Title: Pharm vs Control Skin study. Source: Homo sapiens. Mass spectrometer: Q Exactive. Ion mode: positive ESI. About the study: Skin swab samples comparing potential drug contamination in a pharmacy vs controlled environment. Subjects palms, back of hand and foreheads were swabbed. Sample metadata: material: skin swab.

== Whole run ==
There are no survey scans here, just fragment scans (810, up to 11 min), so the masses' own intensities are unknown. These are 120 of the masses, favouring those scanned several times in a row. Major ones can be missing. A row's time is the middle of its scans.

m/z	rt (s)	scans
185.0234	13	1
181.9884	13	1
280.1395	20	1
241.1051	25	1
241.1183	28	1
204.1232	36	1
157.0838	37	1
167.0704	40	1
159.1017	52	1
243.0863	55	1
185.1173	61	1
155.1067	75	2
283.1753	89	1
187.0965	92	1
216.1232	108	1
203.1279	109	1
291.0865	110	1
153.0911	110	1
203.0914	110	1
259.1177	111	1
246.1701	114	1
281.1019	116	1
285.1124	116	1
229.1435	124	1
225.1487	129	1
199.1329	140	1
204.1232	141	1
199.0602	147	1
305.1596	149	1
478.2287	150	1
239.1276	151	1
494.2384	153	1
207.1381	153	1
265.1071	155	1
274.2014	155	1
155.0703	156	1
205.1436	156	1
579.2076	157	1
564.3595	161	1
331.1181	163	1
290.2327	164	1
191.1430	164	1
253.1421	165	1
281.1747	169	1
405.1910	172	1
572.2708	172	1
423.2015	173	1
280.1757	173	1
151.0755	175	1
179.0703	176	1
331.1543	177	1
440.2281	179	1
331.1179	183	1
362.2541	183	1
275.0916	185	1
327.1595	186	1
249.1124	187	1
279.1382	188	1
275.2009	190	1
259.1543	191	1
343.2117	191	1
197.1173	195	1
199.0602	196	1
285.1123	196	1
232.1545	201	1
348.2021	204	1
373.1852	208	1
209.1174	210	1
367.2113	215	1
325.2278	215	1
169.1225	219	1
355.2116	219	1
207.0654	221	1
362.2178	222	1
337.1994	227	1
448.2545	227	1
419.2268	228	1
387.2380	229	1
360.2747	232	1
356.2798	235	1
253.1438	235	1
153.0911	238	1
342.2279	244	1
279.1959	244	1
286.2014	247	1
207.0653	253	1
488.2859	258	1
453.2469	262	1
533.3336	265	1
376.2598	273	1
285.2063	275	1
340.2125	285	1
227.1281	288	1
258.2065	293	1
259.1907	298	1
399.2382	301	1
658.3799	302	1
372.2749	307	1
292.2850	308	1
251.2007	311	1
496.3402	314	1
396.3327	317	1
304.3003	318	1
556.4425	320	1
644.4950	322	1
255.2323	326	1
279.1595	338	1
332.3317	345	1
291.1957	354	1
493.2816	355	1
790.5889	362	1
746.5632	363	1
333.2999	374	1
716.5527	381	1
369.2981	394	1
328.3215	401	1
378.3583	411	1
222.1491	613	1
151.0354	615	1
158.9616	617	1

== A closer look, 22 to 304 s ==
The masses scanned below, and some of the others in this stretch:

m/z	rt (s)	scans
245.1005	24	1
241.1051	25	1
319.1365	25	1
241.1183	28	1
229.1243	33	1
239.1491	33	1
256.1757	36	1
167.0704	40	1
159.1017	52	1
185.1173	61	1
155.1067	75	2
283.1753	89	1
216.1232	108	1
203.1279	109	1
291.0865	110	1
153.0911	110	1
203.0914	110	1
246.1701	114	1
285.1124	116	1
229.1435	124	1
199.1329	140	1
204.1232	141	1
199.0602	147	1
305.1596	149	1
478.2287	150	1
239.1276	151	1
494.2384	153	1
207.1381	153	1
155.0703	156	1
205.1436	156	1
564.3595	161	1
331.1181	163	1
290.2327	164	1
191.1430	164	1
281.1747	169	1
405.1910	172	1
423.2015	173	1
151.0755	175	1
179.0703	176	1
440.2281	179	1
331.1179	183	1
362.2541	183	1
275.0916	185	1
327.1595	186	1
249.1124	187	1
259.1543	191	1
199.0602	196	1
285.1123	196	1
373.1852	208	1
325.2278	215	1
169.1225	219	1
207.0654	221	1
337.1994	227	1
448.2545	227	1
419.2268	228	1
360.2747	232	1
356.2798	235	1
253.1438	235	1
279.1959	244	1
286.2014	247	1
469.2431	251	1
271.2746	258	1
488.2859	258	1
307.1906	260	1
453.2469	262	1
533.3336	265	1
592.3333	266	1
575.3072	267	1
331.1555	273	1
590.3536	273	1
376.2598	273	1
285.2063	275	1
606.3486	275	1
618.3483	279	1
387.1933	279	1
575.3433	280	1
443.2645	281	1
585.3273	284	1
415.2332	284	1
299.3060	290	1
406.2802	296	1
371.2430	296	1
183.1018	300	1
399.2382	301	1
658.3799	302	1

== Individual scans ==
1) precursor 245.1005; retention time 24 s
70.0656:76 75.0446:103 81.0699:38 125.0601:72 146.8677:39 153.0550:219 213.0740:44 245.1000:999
Precursor loses CH4O to 213.0740. By mass alone: 153.0550 C8H9O3+, 125.0601 C7H9O2+, 81.0699 C6H9+, 75.0446 C3H7O2+, 70.0656 C4H8N+. Often a marker: 70.0656 (proline immonium); isomers are possible.

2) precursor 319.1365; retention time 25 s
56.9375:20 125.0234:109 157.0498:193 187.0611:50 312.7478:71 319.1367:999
By mass alone: 125.0234 C6H5O3+.

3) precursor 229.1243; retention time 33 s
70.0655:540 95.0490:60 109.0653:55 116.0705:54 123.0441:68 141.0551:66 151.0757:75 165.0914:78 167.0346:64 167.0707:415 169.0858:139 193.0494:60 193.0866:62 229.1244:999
By mass alone: 151.0757 C9H11O2+, 123.0441 C7H7O2+, 109.0653 C7H9O+, 95.0490 C6H7O+.

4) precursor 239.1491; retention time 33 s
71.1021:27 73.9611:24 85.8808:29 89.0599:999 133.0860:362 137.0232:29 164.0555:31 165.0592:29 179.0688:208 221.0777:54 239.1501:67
Likely pentaethylene glycol, OCCOCCOCCOCCOCCO (C10H22O6, [M+H]+). Likely class: Organooxygen compounds. A better scan would help confirm this.
Ranked candidates for C10H22O6 [M+H]+: pentaethylene glycol, OCCOCCOCCOCCOCCO (89%); other (11%)
Peak formulas, by exact mass: 89.0599 C4H9O2+; 133.0860 C6H13O3+; 239.1501 precursor

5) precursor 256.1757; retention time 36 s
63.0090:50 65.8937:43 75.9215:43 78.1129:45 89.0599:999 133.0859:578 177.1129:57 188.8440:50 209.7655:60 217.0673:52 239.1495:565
Comes out with scan 4, and the two masses fit one molecule, C10H22O6, as [M+H]+ there and [M+NH4]+ here. Likely pentaethylene glycol, OCCOCCOCCOCCOCCO (C10H22O6, [M+NH4]+). Likely class: Organooxygen compounds.
Ranked candidates for C10H22O6 [M+NH4]+: pentaethylene glycol, OCCOCCOCCOCCOCCO (90%); other (10%)
Peak formulas, by exact mass: 89.0599 C4H9O2+; 133.0859 C6H13O3+; 177.1129 C8H17O4+; 239.1495 C10H23O6+ (loss of NH3)

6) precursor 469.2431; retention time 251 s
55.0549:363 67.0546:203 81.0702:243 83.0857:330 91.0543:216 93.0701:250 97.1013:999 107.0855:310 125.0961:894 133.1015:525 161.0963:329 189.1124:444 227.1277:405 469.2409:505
Tentative formulas, best first: C24H37O9+ 0.72. If C24H37O9+: fragment formulas: 227.1277 C12H19O4+, 189.1124 C9H17O4+, 161.0963 C11H13O+, 133.1015 C10H13+, 125.0961 C8H13O+, 107.0855 C8H11+, 97.1013 C7H13+, 93.0701 C7H9+, 91.0543 C7H7+, 83.0857 C6H11+, 81.0702 C6H9+, 67.0546 C5H7+, 55.0549 C4H7+.

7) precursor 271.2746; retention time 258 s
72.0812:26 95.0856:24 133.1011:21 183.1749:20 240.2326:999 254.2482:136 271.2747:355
Tentatively N-[3-(methylamino)propyl]dodecanamide, CCCCCCCCCCCC(=O)NCCCNC or a related isomer (C16H34N2O, [M+H]+).
Peak formulas, by exact mass: 240.2326 C15H30NO+ (loss of CH5N); 254.2482 C16H32NO+ (loss of NH3); 271.2747 precursor

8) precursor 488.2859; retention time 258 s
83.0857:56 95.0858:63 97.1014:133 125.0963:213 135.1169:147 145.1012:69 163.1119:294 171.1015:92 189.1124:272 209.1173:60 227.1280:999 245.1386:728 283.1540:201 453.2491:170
Ion formula probably C24H42NO9+. Another ion of the same compound would help confirm this.
Peak formulas, by exact mass: 83.0857 C6H11+; 95.0858 C7H11+; 97.1014 C7H13+; 125.0963 C8H13O+; 135.1169 C10H15+; 145.1012 C11H13+; 163.1119 C11H15O+; 171.1015 C9H15O3+; 189.1124 C9H17O4+; 209.1173 C12H17O3+; 227.1280 C12H19O4+; 245.1386 C12H21O5+; 283.1540 C15H23O5+; 453.2491 C24H37O8+ (loss of H2O + NH3)

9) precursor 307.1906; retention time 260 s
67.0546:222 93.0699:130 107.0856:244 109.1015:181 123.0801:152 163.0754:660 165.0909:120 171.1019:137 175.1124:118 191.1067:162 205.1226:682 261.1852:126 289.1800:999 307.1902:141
A weak lead: FA 18:5;O2, C18H26O4, [M+H]+.
Peak formulas, by exact mass: 67.0546 C5H7+; 93.0699 C7H9+; 107.0856 C8H11+; 109.1015 C8H13+; 123.0801 C8H11O+; 163.0754 C10H11O2+; 165.0909 C10H13O2+; 171.1019 C9H15O3+; 175.1124 C12H15O+; 191.1067 C12H15O2+; 205.1226 C13H17O2+; 261.1852 C17H25O2+ (loss of CH2O2); 289.1800 C18H25O3+ (loss of H2O); 307.1902 precursor

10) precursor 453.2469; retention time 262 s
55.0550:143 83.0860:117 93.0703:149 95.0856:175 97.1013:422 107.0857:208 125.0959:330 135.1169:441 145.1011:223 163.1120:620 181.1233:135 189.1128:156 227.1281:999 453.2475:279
The ion at 227.1281 would be the monomer if this is a proton-bound dimer. By mass alone: 163.1120 C11H15O+, 145.1011 C11H13+, 135.1169 C10H15+, 125.0959 C8H13O+, 107.0857 C8H11+, 97.1013 C7H13+, 95.0856 C7H11+, 93.0703 C7H9+, 83.0860 C6H11+.

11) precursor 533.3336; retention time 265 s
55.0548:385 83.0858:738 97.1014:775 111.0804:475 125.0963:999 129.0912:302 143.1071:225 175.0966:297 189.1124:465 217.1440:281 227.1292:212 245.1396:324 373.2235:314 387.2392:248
Ion formula probably C27H49O10+.
Peak formulas, by exact mass: 55.0548 C4H7+; 83.0858 C6H11+; 97.1014 C7H13+; 111.0804 C7H11O+; 125.0963 C8H13O+; 129.0912 C7H13O2+; 143.1071 C8H15O2+; 175.0966 C8H15O4+; 189.1124 C9H17O4+; 217.1440 C11H21O4+; 245.1396 C12H21O5+; 373.2235 C19H33O7+; 387.2392 C20H35O7+

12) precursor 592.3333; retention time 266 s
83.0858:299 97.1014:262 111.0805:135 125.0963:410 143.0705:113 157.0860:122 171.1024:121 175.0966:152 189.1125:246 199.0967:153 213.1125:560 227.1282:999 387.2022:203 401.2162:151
Ion formula probably C28H50NO12+.
Peak formulas, by exact mass: 83.0858 C6H11+; 97.1014 C7H13+; 111.0805 C7H11O+; 125.0963 C8H13O+; 143.0705 C7H11O3+; 157.0860 C8H13O3+; 171.1024 C9H15O3+; 175.0966 C8H15O4+; 189.1125 C9H17O4+; 199.0967 C10H15O4+; 213.1125 C11H17O4+; 227.1282 C12H19O4+; 387.2022 C19H31O8+

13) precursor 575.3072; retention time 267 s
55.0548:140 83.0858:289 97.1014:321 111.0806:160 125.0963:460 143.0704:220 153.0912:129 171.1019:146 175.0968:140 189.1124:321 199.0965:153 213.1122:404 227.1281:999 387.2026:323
Ion formula probably C28H47O12+.
Peak formulas, by exact mass: 55.0548 C4H7+; 83.0858 C6H11+; 97.1014 C7H13+; 111.0806 C7H11O+; 125.0963 C8H13O+; 143.0704 C7H11O3+; 153.0912 C9H13O2+; 171.1019 C9H15O3+; 175.0968 C8H15O4+; 189.1124 C9H17O4+; 199.0965 C10H15O4+; 213.1122 C11H17O4+; 227.1281 C12H19O4+; 387.2026 C19H31O8+

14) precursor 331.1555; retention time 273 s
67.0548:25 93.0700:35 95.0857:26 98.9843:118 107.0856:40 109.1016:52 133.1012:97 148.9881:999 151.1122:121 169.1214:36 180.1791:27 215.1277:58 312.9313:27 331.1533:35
Tentative formulas, best first: C14H28NaO5S+ 0.10. By mass alone: 151.1122 C10H15O+, 133.1012 C10H13+, 109.1016 C8H13+.

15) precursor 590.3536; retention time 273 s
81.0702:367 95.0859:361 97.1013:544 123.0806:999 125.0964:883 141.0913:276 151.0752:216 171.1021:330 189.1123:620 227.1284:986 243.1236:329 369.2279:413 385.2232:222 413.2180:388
Ion formula probably C29H52NO11+.
Peak formulas, by exact mass: 81.0702 C6H9+; 95.0859 C7H11+; 97.1013 C7H13+; 123.0806 C8H11O+; 125.0964 C8H13O+; 141.0913 C8H13O2+; 151.0752 C9H11O2+; 171.1021 C9H15O3+; 189.1123 C9H17O4+; 227.1284 C12H19O4+; 243.1236 C12H19O5+; 369.2279 C20H33O6+; 385.2232 C20H33O7+; 413.2180 C21H33O8+

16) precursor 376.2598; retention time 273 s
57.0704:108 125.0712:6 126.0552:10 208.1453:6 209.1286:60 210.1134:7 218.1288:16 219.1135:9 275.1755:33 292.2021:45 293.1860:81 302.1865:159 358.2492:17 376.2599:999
Likely CC(C)(C)C(=O)Nc1cc(NC(=O)C(C)(C)C)cc(NC(=O)C(C)(C)C)c1 (C21H33N3O3, [M+H]+). Likely class: Benzene and substituted derivatives.
Ranked candidates for C21H33N3O3 [M+H]+: CC(C)(C)C(=O)Nc1cc(NC(=O)C(C)(C)C)cc(NC(=O)C(C)(C)C)c1 (75%); other (25%)
Peak formulas, by exact mass: 57.0704 C4H9+; 126.0552 C6H8NO2+; 209.1286 C11H17N2O2+; 210.1134 C11H16NO3+; 218.1288 C12H16N3O+; 219.1135 C12H15N2O2+; 275.1755 C16H23N2O2+; 292.2021 C16H26N3O2+ (loss of C5H8O); 293.1860 C16H25N2O3+ (loss of C5H9N); 302.1865 C17H24N3O2+ (loss of C4H10O); 358.2492 C21H32N3O2+ (loss of H2O); 376.2599 precursor

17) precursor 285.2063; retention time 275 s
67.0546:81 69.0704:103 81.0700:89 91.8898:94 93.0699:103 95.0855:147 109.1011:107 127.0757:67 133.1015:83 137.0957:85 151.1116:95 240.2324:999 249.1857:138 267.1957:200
The ion is C16H29O4+.

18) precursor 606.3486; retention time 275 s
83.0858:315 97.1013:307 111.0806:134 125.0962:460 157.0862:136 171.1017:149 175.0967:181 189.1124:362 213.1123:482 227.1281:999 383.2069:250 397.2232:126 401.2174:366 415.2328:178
Ion formula probably C29H52NO12+.
Peak formulas, by exact mass: 83.0858 C6H11+; 97.1013 C7H13+; 111.0806 C7H11O+; 125.0962 C8H13O+; 157.0862 C8H13O3+; 171.1017 C9H15O3+; 175.0967 C8H15O4+; 189.1124 C9H17O4+; 213.1123 C11H17O4+; 227.1281 C12H19O4+; 383.2069 C20H31O7+; 397.2232 C21H33O7+; 401.2174 C20H33O8+; 415.2328 C21H35O8+

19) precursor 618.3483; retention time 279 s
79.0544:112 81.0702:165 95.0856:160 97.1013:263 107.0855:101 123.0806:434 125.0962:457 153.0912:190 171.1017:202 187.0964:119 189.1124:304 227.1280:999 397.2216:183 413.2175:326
Ion formula probably C30H52NO12+. Another ion of the same compound would help confirm this.
Peak formulas, by exact mass: 79.0544 C6H7+; 81.0702 C6H9+; 95.0856 C7H11+; 97.1013 C7H13+; 107.0855 C8H11+; 123.0806 C8H11O+; 125.0962 C8H13O+; 153.0912 C9H13O2+; 171.1017 C9H15O3+; 187.0964 C9H15O4+; 189.1124 C9H17O4+; 227.1280 C12H19O4+; 397.2216 C21H33O7+; 413.2175 C21H33O8+

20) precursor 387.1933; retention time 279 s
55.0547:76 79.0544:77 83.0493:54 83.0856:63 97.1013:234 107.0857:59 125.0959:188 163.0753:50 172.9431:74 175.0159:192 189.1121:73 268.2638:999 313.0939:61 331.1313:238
Ion formula probably C21H27N2O5+. A better scan would help confirm this. Some main peaks are unassigned, so the spectrum may be mixed.

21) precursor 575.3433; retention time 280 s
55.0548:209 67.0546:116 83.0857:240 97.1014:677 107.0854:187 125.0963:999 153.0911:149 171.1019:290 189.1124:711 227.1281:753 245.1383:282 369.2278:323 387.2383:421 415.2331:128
Ion formula probably C29H51O11+.
Peak formulas, by exact mass: 55.0548 C4H7+; 67.0546 C5H7+; 83.0857 C6H11+; 97.1014 C7H13+; 107.0854 C8H11+; 125.0963 C8H13O+; 153.0911 C9H13O2+; 171.1019 C9H15O3+; 189.1124 C9H17O4+; 227.1281 C12H19O4+; 245.1383 C12H21O5+; 369.2278 C20H33O6+; 387.2383 C20H35O7+; 415.2331 C21H35O8+

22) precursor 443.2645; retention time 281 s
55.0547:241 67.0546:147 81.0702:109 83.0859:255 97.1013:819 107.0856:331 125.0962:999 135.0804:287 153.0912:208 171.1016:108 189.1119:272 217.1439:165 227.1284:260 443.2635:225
Ion formula probably C23H39O8+.
Peak formulas, by exact mass: 55.0547 C4H7+; 67.0546 C5H7+; 81.0702 C6H9+; 83.0859 C6H11+; 97.1013 C7H13+; 107.0856 C8H11+; 125.0962 C8H13O+; 135.0804 C9H11O+; 153.0912 C9H13O2+; 171.1016 C9H15O3+; 189.1119 C9H17O4+; 217.1439 C11H21O4+; 227.1284 C12H19O4+; 443.2635 precursor

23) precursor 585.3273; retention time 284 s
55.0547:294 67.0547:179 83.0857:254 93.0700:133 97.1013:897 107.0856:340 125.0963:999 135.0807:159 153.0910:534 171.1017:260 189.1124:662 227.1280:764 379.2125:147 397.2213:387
Ion formula probably C30H49O11+.
Peak formulas, by exact mass: 55.0547 C4H7+; 67.0547 C5H7+; 83.0857 C6H11+; 93.0700 C7H9+; 97.1013 C7H13+; 107.0856 C8H11+; 125.0963 C8H13O+; 135.0807 C9H11O+; 153.0910 C9H13O2+; 171.1017 C9H15O3+; 189.1124 C9H17O4+; 227.1280 C12H19O4+; 379.2125 C21H31O6+

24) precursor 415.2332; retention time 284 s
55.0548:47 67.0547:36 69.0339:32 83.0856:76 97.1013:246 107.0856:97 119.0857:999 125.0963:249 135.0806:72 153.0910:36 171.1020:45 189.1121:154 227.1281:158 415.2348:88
The ion is C21H35O8+. A better scan would help confirm this.
Peak formulas, by exact mass: 55.0548 C4H7+; 83.0856 C6H11+; 97.1013 C7H13+; 107.0856 C8H11+; 119.0857 C9H11+; 125.0963 C8H13O+; 135.0806 C9H11O+; 171.1020 C9H15O3+; 189.1121 C9H17O4+; 227.1281 C12H19O4+; 415.2348 precursor

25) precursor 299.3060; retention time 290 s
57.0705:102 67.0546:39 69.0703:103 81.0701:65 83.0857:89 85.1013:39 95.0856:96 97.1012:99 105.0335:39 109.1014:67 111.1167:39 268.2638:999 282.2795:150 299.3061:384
Tentatively N-[3-(methylamino)propyl]tetradecanamide, CCCCCCCCCCCCCC(=O)NCCCNC or a related isomer (C18H38N2O, [M+H]+).
Peak formulas, by exact mass: 57.0705 C4H9+; 69.0703 C5H9+; 81.0701 C6H9+; 83.0857 C6H11+; 95.0856 C7H11+; 97.1012 C7H13+; 109.1014 C8H13+; 268.2638 C17H34NO+ (loss of CH5N); 282.2795 C18H36NO+ (loss of NH3); 299.3061 precursor

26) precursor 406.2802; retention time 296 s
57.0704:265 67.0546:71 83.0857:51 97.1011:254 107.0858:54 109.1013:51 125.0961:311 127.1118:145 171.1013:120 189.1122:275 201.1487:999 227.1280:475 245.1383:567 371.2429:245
Ion formula probably C20H40NO7+.
Peak formulas, by exact mass: 57.0704 C4H9+; 67.0546 C5H7+; 83.0857 C6H11+; 97.1011 C7H13+; 107.0858 C8H11+; 109.1013 C8H13+; 125.0961 C8H13O+; 127.1118 C8H15O+; 171.1013 C9H15O3+; 189.1122 C9H17O4+; 201.1487 C11H21O3+; 245.1383 C12H21O5+; 371.2429 C20H35O6+ (loss of H2O + NH3)

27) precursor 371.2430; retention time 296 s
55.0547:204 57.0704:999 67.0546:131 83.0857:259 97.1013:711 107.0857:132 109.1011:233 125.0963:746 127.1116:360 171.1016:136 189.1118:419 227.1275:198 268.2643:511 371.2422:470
Ion formula probably C20H35O6+.
Peak formulas, by exact mass: 55.0547 C4H7+; 57.0704 C4H9+; 67.0546 C5H7+; 83.0857 C6H11+; 97.1013 C7H13+; 107.0857 C8H11+; 109.1011 C8H13+; 125.0963 C8H13O+; 127.1116 C8H15O+; 171.1016 C9H15O3+; 189.1118 C9H17O4+; 227.1275 C12H19O4+; 371.2422 precursor

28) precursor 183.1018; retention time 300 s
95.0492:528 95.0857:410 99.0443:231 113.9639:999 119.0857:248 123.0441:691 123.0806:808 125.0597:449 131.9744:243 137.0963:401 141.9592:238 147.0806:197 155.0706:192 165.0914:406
Likely formula C10H14O3 ([M+H]+, ion C10H15O3+).
Peak formulas, by exact mass: 95.0492 C6H7O+ (loss of C4H8O2); 95.0857 C7H11+ (loss of C3H4O3); 99.0443 C5H7O2+ (loss of C5H8O); 119.0857 C9H11+ (loss of CH2O2 + H2O); 123.0441 C7H7O2+ (loss of C3H8O); 123.0806 C8H11O+ (loss of C2H4O2); 125.0597 C7H9O2+ (loss of C3H6O); 137.0963 C9H13O+ (loss of CH2O2); 147.0806 C10H11O+ (loss of 2 H2O); 155.0706 C8H11O3+ (loss of C2H4); 165.0914 C10H13O2+ (loss of H2O)

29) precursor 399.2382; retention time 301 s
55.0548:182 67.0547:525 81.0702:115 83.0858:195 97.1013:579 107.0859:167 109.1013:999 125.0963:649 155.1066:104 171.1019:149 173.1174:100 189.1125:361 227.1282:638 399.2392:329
Likely formula C21H34O7 ([M+H]+, ion C21H35O7+).
Peak formulas, by exact mass: 55.0548 C4H7+; 67.0547 C5H7+; 81.0702 C6H9+; 83.0858 C6H11+; 97.1013 C7H13+; 107.0859 C8H11+; 109.1013 C8H13+; 125.0963 C8H13O+; 155.1066 C9H15O2+; 171.1019 C9H15O3+; 173.1174 C9H17O3+; 189.1125 C9H17O4+; 227.1282 C12H19O4+; 399.2392 precursor

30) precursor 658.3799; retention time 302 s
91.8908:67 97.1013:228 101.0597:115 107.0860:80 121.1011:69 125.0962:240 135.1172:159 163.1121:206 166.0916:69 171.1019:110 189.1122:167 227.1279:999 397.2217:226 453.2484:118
Likely formula C33H52O12 ([M+NH4]+, ion C33H56NO12+).
Peak formulas, by exact mass: 97.1013 C7H13+; 101.0597 C5H9O2+; 107.0860 C8H11+; 121.1011 C9H13+; 125.0962 C8H13O+; 135.1172 C10H15+; 163.1121 C11H15O+; 171.1019 C9H15O3+; 189.1122 C9H17O4+; 227.1279 C12H19O4+; 397.2217 C21H33O7+; 453.2484 C24H37O8+

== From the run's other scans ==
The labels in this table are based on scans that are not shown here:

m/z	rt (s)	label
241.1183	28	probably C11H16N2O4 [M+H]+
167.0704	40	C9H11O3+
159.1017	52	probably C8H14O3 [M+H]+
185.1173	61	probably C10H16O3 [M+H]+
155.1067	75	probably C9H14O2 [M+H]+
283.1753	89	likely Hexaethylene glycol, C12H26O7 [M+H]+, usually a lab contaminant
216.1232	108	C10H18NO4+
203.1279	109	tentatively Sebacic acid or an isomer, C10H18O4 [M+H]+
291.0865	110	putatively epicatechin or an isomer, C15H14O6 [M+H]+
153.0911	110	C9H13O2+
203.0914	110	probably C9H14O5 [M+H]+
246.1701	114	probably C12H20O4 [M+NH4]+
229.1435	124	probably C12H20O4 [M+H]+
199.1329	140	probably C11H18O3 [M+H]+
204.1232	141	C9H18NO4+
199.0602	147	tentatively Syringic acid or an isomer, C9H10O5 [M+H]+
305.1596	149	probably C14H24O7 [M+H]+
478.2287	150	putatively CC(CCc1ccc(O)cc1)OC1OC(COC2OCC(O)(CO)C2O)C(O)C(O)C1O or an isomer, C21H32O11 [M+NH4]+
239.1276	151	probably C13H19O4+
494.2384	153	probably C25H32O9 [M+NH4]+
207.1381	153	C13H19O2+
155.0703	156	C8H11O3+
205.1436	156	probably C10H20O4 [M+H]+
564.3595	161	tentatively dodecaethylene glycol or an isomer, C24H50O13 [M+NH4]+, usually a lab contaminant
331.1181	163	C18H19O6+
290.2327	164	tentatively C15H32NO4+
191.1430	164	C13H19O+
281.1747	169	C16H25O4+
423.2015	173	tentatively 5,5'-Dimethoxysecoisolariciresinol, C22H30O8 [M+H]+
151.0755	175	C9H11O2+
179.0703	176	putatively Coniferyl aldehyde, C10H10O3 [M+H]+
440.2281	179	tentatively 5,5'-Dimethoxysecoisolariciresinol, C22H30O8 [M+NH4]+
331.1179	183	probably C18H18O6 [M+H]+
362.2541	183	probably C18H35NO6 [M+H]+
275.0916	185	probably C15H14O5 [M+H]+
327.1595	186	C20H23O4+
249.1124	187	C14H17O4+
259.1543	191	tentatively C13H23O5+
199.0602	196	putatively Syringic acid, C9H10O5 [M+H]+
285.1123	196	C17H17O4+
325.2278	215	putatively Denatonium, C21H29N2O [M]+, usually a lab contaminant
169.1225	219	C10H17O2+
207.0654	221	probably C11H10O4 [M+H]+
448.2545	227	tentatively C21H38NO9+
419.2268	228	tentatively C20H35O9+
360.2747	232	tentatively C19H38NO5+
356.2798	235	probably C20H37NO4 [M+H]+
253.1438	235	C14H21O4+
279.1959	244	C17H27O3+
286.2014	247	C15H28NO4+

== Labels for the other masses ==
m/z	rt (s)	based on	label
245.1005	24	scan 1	unknown
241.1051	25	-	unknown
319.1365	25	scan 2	unknown
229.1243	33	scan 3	unknown
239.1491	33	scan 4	likely pentaethylene glycol, C10H22O6 [M+H]+, usually a lab contaminant
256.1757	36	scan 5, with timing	probably [M+NH4]+ of the molecule that gives 239.1491 (likely pentaethylene glycol), usually a lab contaminant
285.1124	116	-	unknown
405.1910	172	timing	probably [M+H-H2O]+ of the molecule that gives 423.2015 (tentatively 5,5'-Dimethoxysecoisolariciresinol)
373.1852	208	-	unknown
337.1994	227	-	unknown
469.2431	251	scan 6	unknown
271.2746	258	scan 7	tentatively N-[3-(methylamino)propyl]dodecanamide or an isomer, C16H34N2O [M+H]+, usually a lab contaminant
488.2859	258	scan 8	tentatively C24H42NO9+
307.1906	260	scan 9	tentatively FA 18:5;O2, C18H26O4 [M+H]+
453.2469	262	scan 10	unknown
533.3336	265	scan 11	tentatively C27H49O10+
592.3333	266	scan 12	tentatively C28H50NO12+
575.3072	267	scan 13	tentatively C28H47O12+
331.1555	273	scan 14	unknown
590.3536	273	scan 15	tentatively C29H52NO11+
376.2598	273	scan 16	likely CC(C)(C)C(=O)Nc1cc(NC(=O)C(C)(C)C)cc(NC(=O)C(C)(C)C)c1, C21H33N3O3 [M+H]+, usually a lab contaminant
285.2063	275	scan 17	probably C16H29O4+
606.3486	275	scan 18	tentatively C29H52NO12+
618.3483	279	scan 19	tentatively C30H52NO12+
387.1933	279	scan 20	tentatively C21H27N2O5+ (the spectrum may be mixed)
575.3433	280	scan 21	tentatively C29H51O11+
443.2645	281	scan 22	tentatively C23H39O8+
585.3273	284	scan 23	tentatively C30H49O11+
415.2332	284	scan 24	probably C21H35O8+
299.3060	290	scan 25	tentatively N-[3-(methylamino)propyl]tetradecanamide or an isomer, C18H38N2O [M+H]+, usually a lab contaminant
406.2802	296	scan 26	tentatively C20H40NO7+
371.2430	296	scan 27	tentatively C20H35O6+
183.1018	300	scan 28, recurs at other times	probably C10H14O3 [M+H]+ (perhaps background, or a peak's tail)
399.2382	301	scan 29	probably C21H34O7 [M+H]+
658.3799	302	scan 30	probably C33H52O12 [M+NH4]+

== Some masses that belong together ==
- At 33 s, 2 masses probably come from one molecule, likely pentaethylene glycol (C10H22O6), usually a lab contaminant: 239.1491 [M+H]+ and 256.1757 [M+NH4]+.
- At 173 s, 2 masses probably come from one molecule, tentatively 5,5'-Dimethoxysecoisolariciresinol (C22H30O8): 423.2015 [M+H]+ and 405.1910 [M+H-H2O]+.